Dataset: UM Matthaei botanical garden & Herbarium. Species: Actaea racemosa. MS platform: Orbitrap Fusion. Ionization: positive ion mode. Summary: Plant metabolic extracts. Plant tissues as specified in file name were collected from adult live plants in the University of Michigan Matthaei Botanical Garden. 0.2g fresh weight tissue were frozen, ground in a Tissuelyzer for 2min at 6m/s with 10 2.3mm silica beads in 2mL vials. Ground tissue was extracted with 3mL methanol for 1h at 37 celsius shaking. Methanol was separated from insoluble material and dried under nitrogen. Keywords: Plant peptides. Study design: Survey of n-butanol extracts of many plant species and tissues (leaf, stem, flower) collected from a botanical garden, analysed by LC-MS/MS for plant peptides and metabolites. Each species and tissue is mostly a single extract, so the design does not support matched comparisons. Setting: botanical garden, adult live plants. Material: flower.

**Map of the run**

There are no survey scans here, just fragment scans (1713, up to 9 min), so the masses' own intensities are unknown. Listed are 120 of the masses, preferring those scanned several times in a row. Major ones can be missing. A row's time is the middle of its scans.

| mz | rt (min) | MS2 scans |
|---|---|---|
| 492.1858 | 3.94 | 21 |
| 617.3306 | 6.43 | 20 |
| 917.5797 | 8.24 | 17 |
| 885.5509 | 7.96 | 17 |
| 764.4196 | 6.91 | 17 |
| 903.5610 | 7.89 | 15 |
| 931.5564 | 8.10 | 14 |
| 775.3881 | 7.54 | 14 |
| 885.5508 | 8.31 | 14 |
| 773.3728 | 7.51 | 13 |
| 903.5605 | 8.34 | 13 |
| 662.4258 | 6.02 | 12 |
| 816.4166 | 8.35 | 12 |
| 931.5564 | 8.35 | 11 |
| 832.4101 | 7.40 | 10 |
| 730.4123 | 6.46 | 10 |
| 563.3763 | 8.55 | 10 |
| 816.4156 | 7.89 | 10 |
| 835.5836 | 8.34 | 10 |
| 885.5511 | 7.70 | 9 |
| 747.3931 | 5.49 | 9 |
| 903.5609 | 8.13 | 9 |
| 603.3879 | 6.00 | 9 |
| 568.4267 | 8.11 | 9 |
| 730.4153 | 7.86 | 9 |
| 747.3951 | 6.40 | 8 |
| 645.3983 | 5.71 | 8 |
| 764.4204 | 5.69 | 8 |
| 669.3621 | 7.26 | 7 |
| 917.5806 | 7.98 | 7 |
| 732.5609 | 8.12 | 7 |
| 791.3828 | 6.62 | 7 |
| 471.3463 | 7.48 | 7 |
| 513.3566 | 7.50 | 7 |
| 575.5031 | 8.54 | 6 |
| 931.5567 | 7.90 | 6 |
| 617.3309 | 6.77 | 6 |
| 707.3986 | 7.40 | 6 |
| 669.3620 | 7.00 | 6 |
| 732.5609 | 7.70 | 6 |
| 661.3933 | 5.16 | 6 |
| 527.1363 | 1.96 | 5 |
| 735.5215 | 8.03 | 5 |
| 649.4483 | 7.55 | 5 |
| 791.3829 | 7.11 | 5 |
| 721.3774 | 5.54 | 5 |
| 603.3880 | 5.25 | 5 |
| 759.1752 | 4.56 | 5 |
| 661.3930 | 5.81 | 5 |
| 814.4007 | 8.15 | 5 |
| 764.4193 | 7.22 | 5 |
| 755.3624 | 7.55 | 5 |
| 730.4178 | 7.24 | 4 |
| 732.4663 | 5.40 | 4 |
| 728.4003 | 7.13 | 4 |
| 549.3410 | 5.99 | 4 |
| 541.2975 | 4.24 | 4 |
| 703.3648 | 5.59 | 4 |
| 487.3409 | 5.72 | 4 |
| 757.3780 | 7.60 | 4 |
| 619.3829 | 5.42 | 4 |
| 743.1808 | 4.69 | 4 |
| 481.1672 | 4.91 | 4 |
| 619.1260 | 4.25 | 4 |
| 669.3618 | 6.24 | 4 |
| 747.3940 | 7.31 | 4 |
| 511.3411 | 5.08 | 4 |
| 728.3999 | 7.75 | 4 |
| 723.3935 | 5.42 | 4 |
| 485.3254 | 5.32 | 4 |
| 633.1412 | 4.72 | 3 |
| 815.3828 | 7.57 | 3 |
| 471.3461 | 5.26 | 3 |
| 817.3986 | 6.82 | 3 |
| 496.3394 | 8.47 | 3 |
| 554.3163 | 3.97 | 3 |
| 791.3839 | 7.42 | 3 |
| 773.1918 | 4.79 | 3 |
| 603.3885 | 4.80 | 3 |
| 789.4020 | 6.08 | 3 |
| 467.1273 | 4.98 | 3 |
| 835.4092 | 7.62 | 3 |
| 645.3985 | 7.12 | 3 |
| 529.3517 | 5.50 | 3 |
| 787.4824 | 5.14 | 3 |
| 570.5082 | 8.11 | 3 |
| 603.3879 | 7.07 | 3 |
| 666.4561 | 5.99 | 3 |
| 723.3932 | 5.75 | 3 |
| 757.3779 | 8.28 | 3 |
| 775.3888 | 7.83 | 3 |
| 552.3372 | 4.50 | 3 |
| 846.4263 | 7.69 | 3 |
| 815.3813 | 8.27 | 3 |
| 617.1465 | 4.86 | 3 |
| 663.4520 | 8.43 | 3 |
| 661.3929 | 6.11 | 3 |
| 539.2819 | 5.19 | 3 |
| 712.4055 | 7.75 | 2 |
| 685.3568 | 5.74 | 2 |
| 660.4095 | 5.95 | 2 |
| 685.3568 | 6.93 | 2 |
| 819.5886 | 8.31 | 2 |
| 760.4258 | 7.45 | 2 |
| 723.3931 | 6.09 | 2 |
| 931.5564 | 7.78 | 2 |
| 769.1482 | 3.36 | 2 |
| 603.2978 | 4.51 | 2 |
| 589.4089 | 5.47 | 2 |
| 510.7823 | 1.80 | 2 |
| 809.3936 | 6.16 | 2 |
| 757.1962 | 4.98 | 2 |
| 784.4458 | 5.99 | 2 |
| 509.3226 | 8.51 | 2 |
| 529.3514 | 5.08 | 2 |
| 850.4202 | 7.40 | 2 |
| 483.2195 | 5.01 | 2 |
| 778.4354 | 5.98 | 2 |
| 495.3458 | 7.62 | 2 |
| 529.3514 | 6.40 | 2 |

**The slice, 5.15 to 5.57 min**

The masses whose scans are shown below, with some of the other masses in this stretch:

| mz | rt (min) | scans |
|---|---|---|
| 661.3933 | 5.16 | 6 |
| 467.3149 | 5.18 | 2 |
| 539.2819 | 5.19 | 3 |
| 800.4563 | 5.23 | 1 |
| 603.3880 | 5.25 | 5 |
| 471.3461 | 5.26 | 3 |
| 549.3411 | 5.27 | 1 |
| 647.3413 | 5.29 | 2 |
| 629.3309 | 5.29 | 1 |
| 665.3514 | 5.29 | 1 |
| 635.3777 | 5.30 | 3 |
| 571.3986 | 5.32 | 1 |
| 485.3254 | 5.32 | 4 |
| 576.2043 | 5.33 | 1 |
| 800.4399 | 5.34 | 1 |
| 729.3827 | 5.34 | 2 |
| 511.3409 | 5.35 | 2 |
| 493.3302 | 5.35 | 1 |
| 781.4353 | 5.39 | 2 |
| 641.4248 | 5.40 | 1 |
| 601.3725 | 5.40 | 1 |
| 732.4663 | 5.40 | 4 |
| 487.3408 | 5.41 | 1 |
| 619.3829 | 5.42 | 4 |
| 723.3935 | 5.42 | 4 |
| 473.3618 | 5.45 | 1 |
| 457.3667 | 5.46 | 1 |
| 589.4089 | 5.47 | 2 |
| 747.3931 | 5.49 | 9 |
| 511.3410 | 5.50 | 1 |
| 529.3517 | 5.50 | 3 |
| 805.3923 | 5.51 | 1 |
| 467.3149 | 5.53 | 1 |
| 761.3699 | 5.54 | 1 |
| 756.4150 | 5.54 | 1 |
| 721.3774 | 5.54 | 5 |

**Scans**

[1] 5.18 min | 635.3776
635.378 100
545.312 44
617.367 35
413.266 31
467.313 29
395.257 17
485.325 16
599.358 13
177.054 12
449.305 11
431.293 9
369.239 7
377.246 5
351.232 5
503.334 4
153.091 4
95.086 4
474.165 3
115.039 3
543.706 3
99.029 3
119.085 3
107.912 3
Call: Ion C35H55O10+, likely [M+H]+ of C35H54O10; structure open.
Assigned peaks:
95.086: C7H11+
115.039: C5H7O3+
119.085: C9H11+
153.091: C9H13O2+
177.054: C10H9O3+
351.232: C24H31O2+
395.257: C26H35O3+
485.325: C30H45O5+
545.312: C31H45O8+ loss of C4H10O2
599.358: C35H51O8+ loss of 2 H2O
617.367: C35H53O9+ loss of H2O
635.378: C35H55O10+ precursor

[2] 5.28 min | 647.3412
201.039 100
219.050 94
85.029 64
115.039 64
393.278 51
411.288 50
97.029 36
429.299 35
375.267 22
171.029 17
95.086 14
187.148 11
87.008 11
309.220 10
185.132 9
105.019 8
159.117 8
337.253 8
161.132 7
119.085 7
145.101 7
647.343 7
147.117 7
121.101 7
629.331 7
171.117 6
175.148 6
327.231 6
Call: Ion formula probably C35H51O11+.
Assigned peaks:
85.029: C4H5O2+
87.008: C3H3O3+
95.086: C7H11+
97.029: C5H5O2+
105.019: C3H5O4+
115.039: C5H7O3+
119.085: C9H11+
145.101: C11H13+
147.117: C11H15+
161.132: C12H17+
171.029: C7H7O5+
171.117: C13H15+
175.148: C13H19+
185.132: C14H17+
219.050: C8H11O7+
327.231: C22H31O2+
337.253: C24H33O+
375.267: C27H35O+
393.278: C27H37O2+
411.288: C27H39O3+
429.299: C27H41O4+
629.331: C35H49O10+ loss of H2O
647.343: C35H51O11+ precursor

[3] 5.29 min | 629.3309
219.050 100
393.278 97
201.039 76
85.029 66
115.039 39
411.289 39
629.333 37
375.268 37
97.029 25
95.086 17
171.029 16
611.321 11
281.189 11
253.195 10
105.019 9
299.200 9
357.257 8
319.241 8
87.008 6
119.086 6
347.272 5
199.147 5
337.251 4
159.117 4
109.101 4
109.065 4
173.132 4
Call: Ion formula probably C33H50NaO10+. Another ion of the same compound would help confirm this.
Assigned peaks:
85.029: C4H5O2+
87.008: C3H3O3+
95.086: C7H11+
97.029: C5H5O2+
105.019: C3H5O4+
109.065: C7H9O+
109.101: C8H13+
115.039: C5H7O3+
119.086: C9H11+
171.029: C7H7O5+
173.132: C13H17+
219.050: C8H11O7+
253.195: C19H25+
337.251: C22H34NaO+
611.321: C33H48NaO9+ loss of H2O
629.333: C33H50NaO10+ precursor

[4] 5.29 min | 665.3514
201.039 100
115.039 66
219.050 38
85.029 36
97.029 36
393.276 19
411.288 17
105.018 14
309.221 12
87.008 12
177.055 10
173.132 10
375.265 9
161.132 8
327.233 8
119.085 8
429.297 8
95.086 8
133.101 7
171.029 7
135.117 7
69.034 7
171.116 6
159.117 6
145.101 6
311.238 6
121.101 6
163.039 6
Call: Ion formula probably C35H53O12+. A better scan would help confirm this.
Assigned peaks:
69.034: C4H5O+
85.029: C4H5O2+
87.008: C3H3O3+
95.086: C7H11+
97.029: C5H5O2+
105.018: C3H5O4+
115.039: C5H7O3+
119.085: C9H11+
133.101: C10H13+
135.117: C10H15+
145.101: C11H13+
161.132: C12H17+
163.039: C9H7O3+
171.029: C7H7O5+
171.116: C13H15+
173.132: C13H17+
177.055: C10H9O3+
219.050: C8H11O7+
309.221: C22H29O+
311.238: C22H31O+
327.233: C22H31O2+
411.288: C27H39O3+

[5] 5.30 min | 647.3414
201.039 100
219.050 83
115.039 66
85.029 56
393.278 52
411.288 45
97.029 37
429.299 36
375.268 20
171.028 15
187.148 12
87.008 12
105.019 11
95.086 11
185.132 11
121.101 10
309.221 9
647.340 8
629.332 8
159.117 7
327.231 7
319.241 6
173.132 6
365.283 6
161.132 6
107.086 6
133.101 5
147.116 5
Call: Ion formula probably C35H51O11+.
Assigned peaks:
85.029: C4H5O2+
87.008: C3H3O3+
95.086: C7H11+
97.029: C5H5O2+
105.019: C3H5O4+
107.086: C8H11+
115.039: C5H7O3+
133.101: C10H13+
147.116: C11H15+
161.132: C12H17+
171.028: C7H7O5+
173.132: C13H17+
185.132: C14H17+
219.050: C8H11O7+
309.221: C22H29O+
319.241: C24H31+
327.231: C22H31O2+
365.283: C26H37O+
375.268: C27H35O+
393.278: C27H37O2+
411.288: C27H39O3+
429.299: C27H41O4+
629.332: C35H49O10+ loss of H2O
647.340: C35H51O11+ precursor

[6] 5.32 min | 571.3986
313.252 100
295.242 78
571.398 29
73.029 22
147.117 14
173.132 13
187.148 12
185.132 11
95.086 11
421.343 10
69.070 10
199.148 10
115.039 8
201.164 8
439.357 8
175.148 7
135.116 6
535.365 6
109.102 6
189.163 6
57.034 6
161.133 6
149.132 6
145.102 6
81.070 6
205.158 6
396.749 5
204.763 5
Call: Ion formula probably C35H55O6+.
Assigned peaks:
57.034: C3H5O+
69.070: C5H9+
73.029: C3H5O2+
81.070: C6H9+
95.086: C7H11+
109.102: C8H13+
115.039: C5H7O3+
135.116: C10H15+
145.102: C11H13+
147.117: C11H15+
149.132: C11H17+
161.133: C12H17+
173.132: C13H17+
175.148: C13H19+
185.132: C14H17+
189.163: C14H21+
199.148: C15H19+
201.164: C15H21+
205.158: C14H21O+
295.242: C22H31+
313.252: C22H33O+
439.357: C30H47O2+
571.398: C35H55O6+ precursor

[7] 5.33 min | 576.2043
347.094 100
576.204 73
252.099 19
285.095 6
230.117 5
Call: Formula candidates: C26H35NNaO12+ 0.18. Losses from the precursor: C12H20O10 to 252.099.

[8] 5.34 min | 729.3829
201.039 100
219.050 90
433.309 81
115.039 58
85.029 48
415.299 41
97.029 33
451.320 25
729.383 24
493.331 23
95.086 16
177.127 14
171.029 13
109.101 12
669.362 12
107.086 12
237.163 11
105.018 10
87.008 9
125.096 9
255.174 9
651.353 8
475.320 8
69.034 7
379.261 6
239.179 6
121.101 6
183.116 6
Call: Ion formula probably C40H57O12+. Another ion of the same compound would help confirm this.
Assigned peaks:
69.034: C4H5O+
85.029: C4H5O2+
87.008: C3H3O3+
95.086: C7H11+
97.029: C5H5O2+
105.018: C3H5O4+
107.086: C8H11+
109.101: C8H13+
115.039: C5H7O3+
125.096: C8H13O+
171.029: C7H7O5+
177.127: C12H17O+
183.116: C14H15+
219.050: C8H11O7+
237.163: C18H21+
239.179: C18H23+
255.174: C18H23O+
415.299: C30H39O+
433.309: C30H41O2+
451.320: C30H43O3+
475.320: C32H43O3+
493.331: C32H45O4+
651.353: C38H51O9+ loss of C2H6O3
669.362: C38H53O10+ loss of C2H4O2
729.383: C40H57O12+ precursor

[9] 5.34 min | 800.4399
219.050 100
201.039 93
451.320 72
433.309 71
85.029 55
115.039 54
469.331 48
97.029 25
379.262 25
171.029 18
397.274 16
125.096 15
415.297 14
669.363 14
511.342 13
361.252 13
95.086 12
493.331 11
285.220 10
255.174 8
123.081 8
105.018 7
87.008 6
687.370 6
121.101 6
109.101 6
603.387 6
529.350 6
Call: By mass alone: 123.081 C8H11O+, 115.039 C5H7O3+, 109.101 C8H13+, 105.018 C3H5O4+, 97.029 C5H5O2+, 95.086 C7H11+, 87.008 C3H3O3+, 85.029 C4H5O2+.

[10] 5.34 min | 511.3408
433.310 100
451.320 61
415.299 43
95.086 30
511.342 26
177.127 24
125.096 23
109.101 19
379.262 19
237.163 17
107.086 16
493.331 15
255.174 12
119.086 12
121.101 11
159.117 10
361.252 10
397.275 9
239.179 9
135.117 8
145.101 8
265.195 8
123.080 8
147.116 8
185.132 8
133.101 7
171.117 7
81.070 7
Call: Ion formula C32H47O5+; adduct and structure open.
Assigned peaks:
81.070: C6H9+
95.086: C7H11+
107.086: C8H11+
109.101: C8H13+
119.086: C9H11+
123.080: C8H11O+
125.096: C8H13O+
133.101: C10H13+
135.117: C10H15+
145.101: C11H13+
147.116: C11H15+
171.117: C13H15+
177.127: C12H17O+
185.132: C14H17+
237.163: C18H21+
239.179: C18H23+
255.174: C18H23O+
265.195: C20H25+
361.252: C26H33O+
379.262: C26H35O2+
397.275: C26H37O3+
415.299: C30H39O+
433.310: C30H41O2+ loss of C2H6O3
451.320: C30H43O3+ loss of C2H4O2
493.331: C32H45O4+ loss of H2O
511.342: C32H47O5+ precursor

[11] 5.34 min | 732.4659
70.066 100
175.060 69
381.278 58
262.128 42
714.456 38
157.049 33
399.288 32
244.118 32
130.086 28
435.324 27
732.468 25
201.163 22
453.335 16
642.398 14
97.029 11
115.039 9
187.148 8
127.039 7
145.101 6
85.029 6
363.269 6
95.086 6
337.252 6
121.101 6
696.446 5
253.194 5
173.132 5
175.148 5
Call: Formula candidates: C34H71NO13P+ 0.66; C41H66NO10+ 0.26. Top candidate: [M+H]+ of C34H70NO13P. If C34H71NO13P+: fragments: 714.456 C34H69NO12P+, 696.446 C34H67NO11P+, 642.398 C30H61NO11P+, 453.335 C23H50O6P+, 435.324 C23H48O5P+, 363.269 C26H35O+, 262.128 C11H20NO6+, 244.118 C11H18NO5+, 201.163 C15H21+, 175.148 C13H19+, 175.060 C7H11O5+, 157.049 C7H9O4+, 145.101 C11H13+, 130.086 C6H12NO2+, 127.039 C6H7O3+, 115.039 C5H7O3+, 97.029 C5H5O2+, 95.086 C7H11+, 85.029 C4H5O2+, 70.066 C4H8N+. Losses from the precursor: H2O to 714.456.

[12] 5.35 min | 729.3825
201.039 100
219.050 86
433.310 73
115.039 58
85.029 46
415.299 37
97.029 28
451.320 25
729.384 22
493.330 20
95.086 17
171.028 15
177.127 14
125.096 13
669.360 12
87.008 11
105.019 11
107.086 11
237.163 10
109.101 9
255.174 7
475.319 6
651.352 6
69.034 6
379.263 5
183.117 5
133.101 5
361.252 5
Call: Formula candidates: C40H57O12+ 0.35; C33H62O15P+ 0.29. Losses from the precursor: C2H4O2 to 669.360. By mass alone: 115.039 C5H7O3+, 109.101 C8H13+, 107.086 C8H11+, 105.019 C3H5O4+, 97.029 C5H5O2+, 95.086 C7H11+, 87.008 C3H3O3+, 85.029 C4H5O2+, 69.034 C4H5O+.

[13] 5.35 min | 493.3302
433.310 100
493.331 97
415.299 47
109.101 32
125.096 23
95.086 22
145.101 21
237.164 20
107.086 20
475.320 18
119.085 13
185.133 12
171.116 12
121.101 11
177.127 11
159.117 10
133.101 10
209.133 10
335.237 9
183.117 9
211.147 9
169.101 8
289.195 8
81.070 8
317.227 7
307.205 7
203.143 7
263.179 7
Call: Ion formula probably C32H45O4+.
Assigned peaks:
81.070: C6H9+
95.086: C7H11+
107.086: C8H11+
109.101: C8H13+
119.085: C9H11+
125.096: C8H13O+
133.101: C10H13+
145.101: C11H13+
169.101: C13H13+
171.116: C13H15+
177.127: C12H17O+
183.117: C14H15+
185.133: C14H17+
203.143: C14H19O+
209.133: C16H17+
211.147: C16H19+
237.164: C18H21+
263.179: C20H23+
289.195: C22H25+
307.205: C22H27O+
317.227: C24H29+
335.237: C24H31O+
415.299: C30H39O+ loss of C2H6O3
433.310: C30H41O2+ loss of C2H4O2
475.320: C32H43O3+ loss of H2O
493.331: C32H45O4+ precursor

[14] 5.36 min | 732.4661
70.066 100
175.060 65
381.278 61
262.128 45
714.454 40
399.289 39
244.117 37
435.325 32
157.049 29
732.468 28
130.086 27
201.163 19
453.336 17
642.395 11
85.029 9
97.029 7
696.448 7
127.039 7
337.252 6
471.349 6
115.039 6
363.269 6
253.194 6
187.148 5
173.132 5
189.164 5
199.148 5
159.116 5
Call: Formula candidates: C41H66NO10+ 0.41; C34H71NO13P+ 0.34; C39H67NNaO10+ 0.24. Losses from the precursor: H2O to 714.454. By mass alone: 115.039 C5H7O3+, 97.029 C5H5O2+, 85.029 C4H5O2+, 70.066 C4H8N+. Commonly read as 70.066 (proline immonium), though other structures fit.

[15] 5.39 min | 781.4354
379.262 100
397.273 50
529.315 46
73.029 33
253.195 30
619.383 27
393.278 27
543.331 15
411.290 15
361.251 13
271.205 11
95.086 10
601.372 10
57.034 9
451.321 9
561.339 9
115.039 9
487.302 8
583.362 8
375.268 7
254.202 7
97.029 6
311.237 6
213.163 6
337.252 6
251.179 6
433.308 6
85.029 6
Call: Ion formula probably C41H65O14+.
Assigned peaks:
57.034: C3H5O+
73.029: C3H5O2+
85.029: C4H5O2+
95.086: C7H11+
97.029: C5H5O2+
115.039: C5H7O3+
213.163: C16H21+
251.179: C19H23+
253.195: C19H25+
271.205: C19H27O+
311.237: C22H31O+
337.252: C24H33O+
361.251: C26H33O+
375.268: C27H35O+
379.262: C26H35O2+
393.278: C27H37O2+
397.273: C26H37O3+
411.290: C27H39O3+
451.321: C30H43O3+
529.315: C31H45O7+
543.331: C32H47O7+
583.362: C35H51O7+
601.372: C35H53O8+
619.383: C35H55O9+

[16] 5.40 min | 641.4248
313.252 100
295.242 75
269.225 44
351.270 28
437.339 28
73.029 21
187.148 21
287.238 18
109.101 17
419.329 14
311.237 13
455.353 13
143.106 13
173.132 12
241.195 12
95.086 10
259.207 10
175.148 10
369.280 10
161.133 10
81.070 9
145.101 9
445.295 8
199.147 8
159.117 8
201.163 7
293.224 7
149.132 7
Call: Ion formula probably C35H61O10+.
Assigned peaks:
73.029: C3H5O2+
81.070: C6H9+
95.086: C7H11+
109.101: C8H13+
143.106: C8H15O2+
145.101: C11H13+
149.132: C11H17+
161.133: C12H17+
173.132: C13H17+
175.148: C13H19+
199.147: C15H19+
201.163: C15H21+
241.195: C18H25+
259.207: C18H27O+
269.225: C20H29+
287.238: C20H31O+
295.242: C22H31+
311.237: C22H31O+
313.252: C22H33O+
351.270: C25H35O+

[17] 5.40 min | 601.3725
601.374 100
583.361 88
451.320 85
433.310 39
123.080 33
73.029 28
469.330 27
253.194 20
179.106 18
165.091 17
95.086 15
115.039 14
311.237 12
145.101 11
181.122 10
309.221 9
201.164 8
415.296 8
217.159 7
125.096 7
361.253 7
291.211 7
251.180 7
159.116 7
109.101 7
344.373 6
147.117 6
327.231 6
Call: Ion formula probably C35H53O8+.
Assigned peaks:
73.029: C3H5O2+
95.086: C7H11+
109.101: C8H13+
115.039: C5H7O3+
123.080: C8H11O+
125.096: C8H13O+
145.101: C11H13+
147.117: C11H15+
165.091: C10H13O2+
179.106: C11H15O2+
181.122: C11H17O2+
201.164: C15H21+
217.159: C15H21O+
251.180: C19H23+
253.194: C19H25+
291.211: C22H27+
309.221: C22H29O+
311.237: C22H31O+
327.231: C22H31O2+
361.253: C26H33O+
433.310: C30H41O2+
451.320: C30H43O3+
469.330: C30H45O4+
583.361: C35H51O7+ loss of H2O
601.374: C35H53O8+ precursor

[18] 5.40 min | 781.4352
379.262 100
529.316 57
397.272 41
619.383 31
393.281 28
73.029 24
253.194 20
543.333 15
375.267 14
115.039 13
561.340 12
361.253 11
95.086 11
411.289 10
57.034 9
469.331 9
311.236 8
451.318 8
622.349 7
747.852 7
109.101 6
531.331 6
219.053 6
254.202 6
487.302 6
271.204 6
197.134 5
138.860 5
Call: Ion formula probably C41H65O14+.
Assigned peaks:
57.034: C3H5O+
73.029: C3H5O2+
95.086: C7H11+
109.101: C8H13+
115.039: C5H7O3+
253.194: C19H25+
271.204: C19H27O+
311.236: C22H31O+
361.253: C26H33O+
375.267: C27H35O+
379.262: C26H35O2+
393.281: C27H37O2+
411.289: C27H39O3+
469.331: C30H45O4+
529.316: C31H45O7+
531.331: C31H47O7+
543.333: C32H47O7+
561.340: C32H49O8+
619.383: C35H55O9+

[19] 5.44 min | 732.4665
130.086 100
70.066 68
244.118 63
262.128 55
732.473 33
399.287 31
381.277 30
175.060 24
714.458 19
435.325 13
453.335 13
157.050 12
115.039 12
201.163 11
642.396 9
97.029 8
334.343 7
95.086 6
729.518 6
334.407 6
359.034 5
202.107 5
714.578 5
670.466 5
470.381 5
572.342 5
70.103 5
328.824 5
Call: Formula candidates: C34H71NO13P+ 0.66; C39H67NNaO10+ 0.22. If C34H71NO13P+: peaks explained: 714.458 C34H69NO12P+, 670.466 C33H69NO10P+, 642.396 C30H61NO11P+, 453.335 C23H50O6P+, 435.325 C23H48O5P+, 399.287 C19H44O6P+, 262.128 C11H20NO6+, 244.118 C11H18NO5+, 202.107 C9H16NO4+, 201.163 C15H21+, 175.060 C7H11O5+, 157.050 C7H9O4+, 130.086 C6H12NO2+, 115.039 C5H7O3+, 97.029 C5H5O2+, 95.086 C7H11+, 70.066 C4H8N+. Losses from the precursor: H2O to 714.458.

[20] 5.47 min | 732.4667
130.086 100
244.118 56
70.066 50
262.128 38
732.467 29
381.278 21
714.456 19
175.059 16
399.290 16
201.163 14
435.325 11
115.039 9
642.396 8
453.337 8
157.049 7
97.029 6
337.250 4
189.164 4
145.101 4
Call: Formula candidates: C39H67NNaO10+ 0.40. Losses from the precursor: H2O to 714.456. By mass alone: 115.039 C5H7O3+, 97.029 C5H5O2+, 70.066 C4H8N+. Commonly read as 70.066 (proline immonium), though other structures fit.

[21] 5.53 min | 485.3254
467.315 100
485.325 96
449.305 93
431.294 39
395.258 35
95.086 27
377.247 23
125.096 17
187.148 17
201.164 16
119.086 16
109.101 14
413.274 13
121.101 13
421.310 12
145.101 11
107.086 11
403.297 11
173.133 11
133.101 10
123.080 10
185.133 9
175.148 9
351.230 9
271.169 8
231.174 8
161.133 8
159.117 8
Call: Ion formula C30H45O5+; adduct and structure open.
Assigned peaks:
95.086: C7H11+
107.086: C8H11+
109.101: C8H13+
119.086: C9H11+
123.080: C8H11O+
125.096: C8H13O+
133.101: C10H13+
145.101: C11H13+
161.133: C12H17+
173.133: C13H17+
175.148: C13H19+
185.133: C14H17+
201.164: C15H21+
231.174: C16H23O+
271.169: C18H23O2+
351.230: C24H31O2+
395.258: C26H35O3+ loss of C4H10O2
421.310: C29H41O2+ loss of CH2O2 + H2O
431.294: C30H39O2+ loss of 3 H2O
449.305: C30H41O3+ loss of 2 H2O
467.315: C30H43O4+ loss of H2O
485.325: C30H45O5+ precursor

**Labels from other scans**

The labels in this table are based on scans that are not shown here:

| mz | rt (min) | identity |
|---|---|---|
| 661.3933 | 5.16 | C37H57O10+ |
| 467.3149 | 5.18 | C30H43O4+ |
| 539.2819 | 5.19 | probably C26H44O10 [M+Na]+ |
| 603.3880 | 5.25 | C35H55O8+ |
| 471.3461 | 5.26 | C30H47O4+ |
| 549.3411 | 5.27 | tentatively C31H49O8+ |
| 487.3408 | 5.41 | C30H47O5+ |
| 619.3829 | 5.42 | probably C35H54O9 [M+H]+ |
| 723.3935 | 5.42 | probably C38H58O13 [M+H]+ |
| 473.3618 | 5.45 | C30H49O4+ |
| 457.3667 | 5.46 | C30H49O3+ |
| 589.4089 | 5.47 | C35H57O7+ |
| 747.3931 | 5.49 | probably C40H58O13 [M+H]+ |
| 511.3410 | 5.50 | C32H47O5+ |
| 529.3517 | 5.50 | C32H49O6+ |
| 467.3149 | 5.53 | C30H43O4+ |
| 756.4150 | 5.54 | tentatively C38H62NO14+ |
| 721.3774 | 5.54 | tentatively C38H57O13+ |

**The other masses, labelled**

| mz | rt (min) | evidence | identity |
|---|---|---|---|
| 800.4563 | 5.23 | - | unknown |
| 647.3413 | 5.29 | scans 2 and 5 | tentatively C35H51O11+ |
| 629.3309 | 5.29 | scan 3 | tentatively C33H50NaO10+ |
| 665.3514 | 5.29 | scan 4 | tentatively C35H53O12+ |
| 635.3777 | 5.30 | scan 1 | probably C35H54O10 [M+H]+ |
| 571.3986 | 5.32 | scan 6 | tentatively C35H55O6+ |
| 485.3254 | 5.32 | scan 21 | C30H45O5+ |
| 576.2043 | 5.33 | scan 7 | unknown |
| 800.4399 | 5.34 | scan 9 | unknown |
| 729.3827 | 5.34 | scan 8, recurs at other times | tentatively C40H57O12+ (perhaps background, or a peak's tail) |
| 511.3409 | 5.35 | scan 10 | C32H47O5+ |
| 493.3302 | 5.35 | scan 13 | tentatively C32H45O4+ |
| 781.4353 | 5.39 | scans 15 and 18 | tentatively C41H65O14+ |
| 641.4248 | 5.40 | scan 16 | tentatively C35H61O10+ |
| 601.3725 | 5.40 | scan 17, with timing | probably [M+H-H2O]+ of the molecule that gives 619.3829 (C35H54O9) |
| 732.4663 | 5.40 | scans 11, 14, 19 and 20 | unknown |
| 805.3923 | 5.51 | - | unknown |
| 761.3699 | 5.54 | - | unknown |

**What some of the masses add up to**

- At 5.42 min, 2 masses probably come from one molecule, C35H54O9: 619.3829 [M+H]+ and 601.3725 [M+H-H2O]+.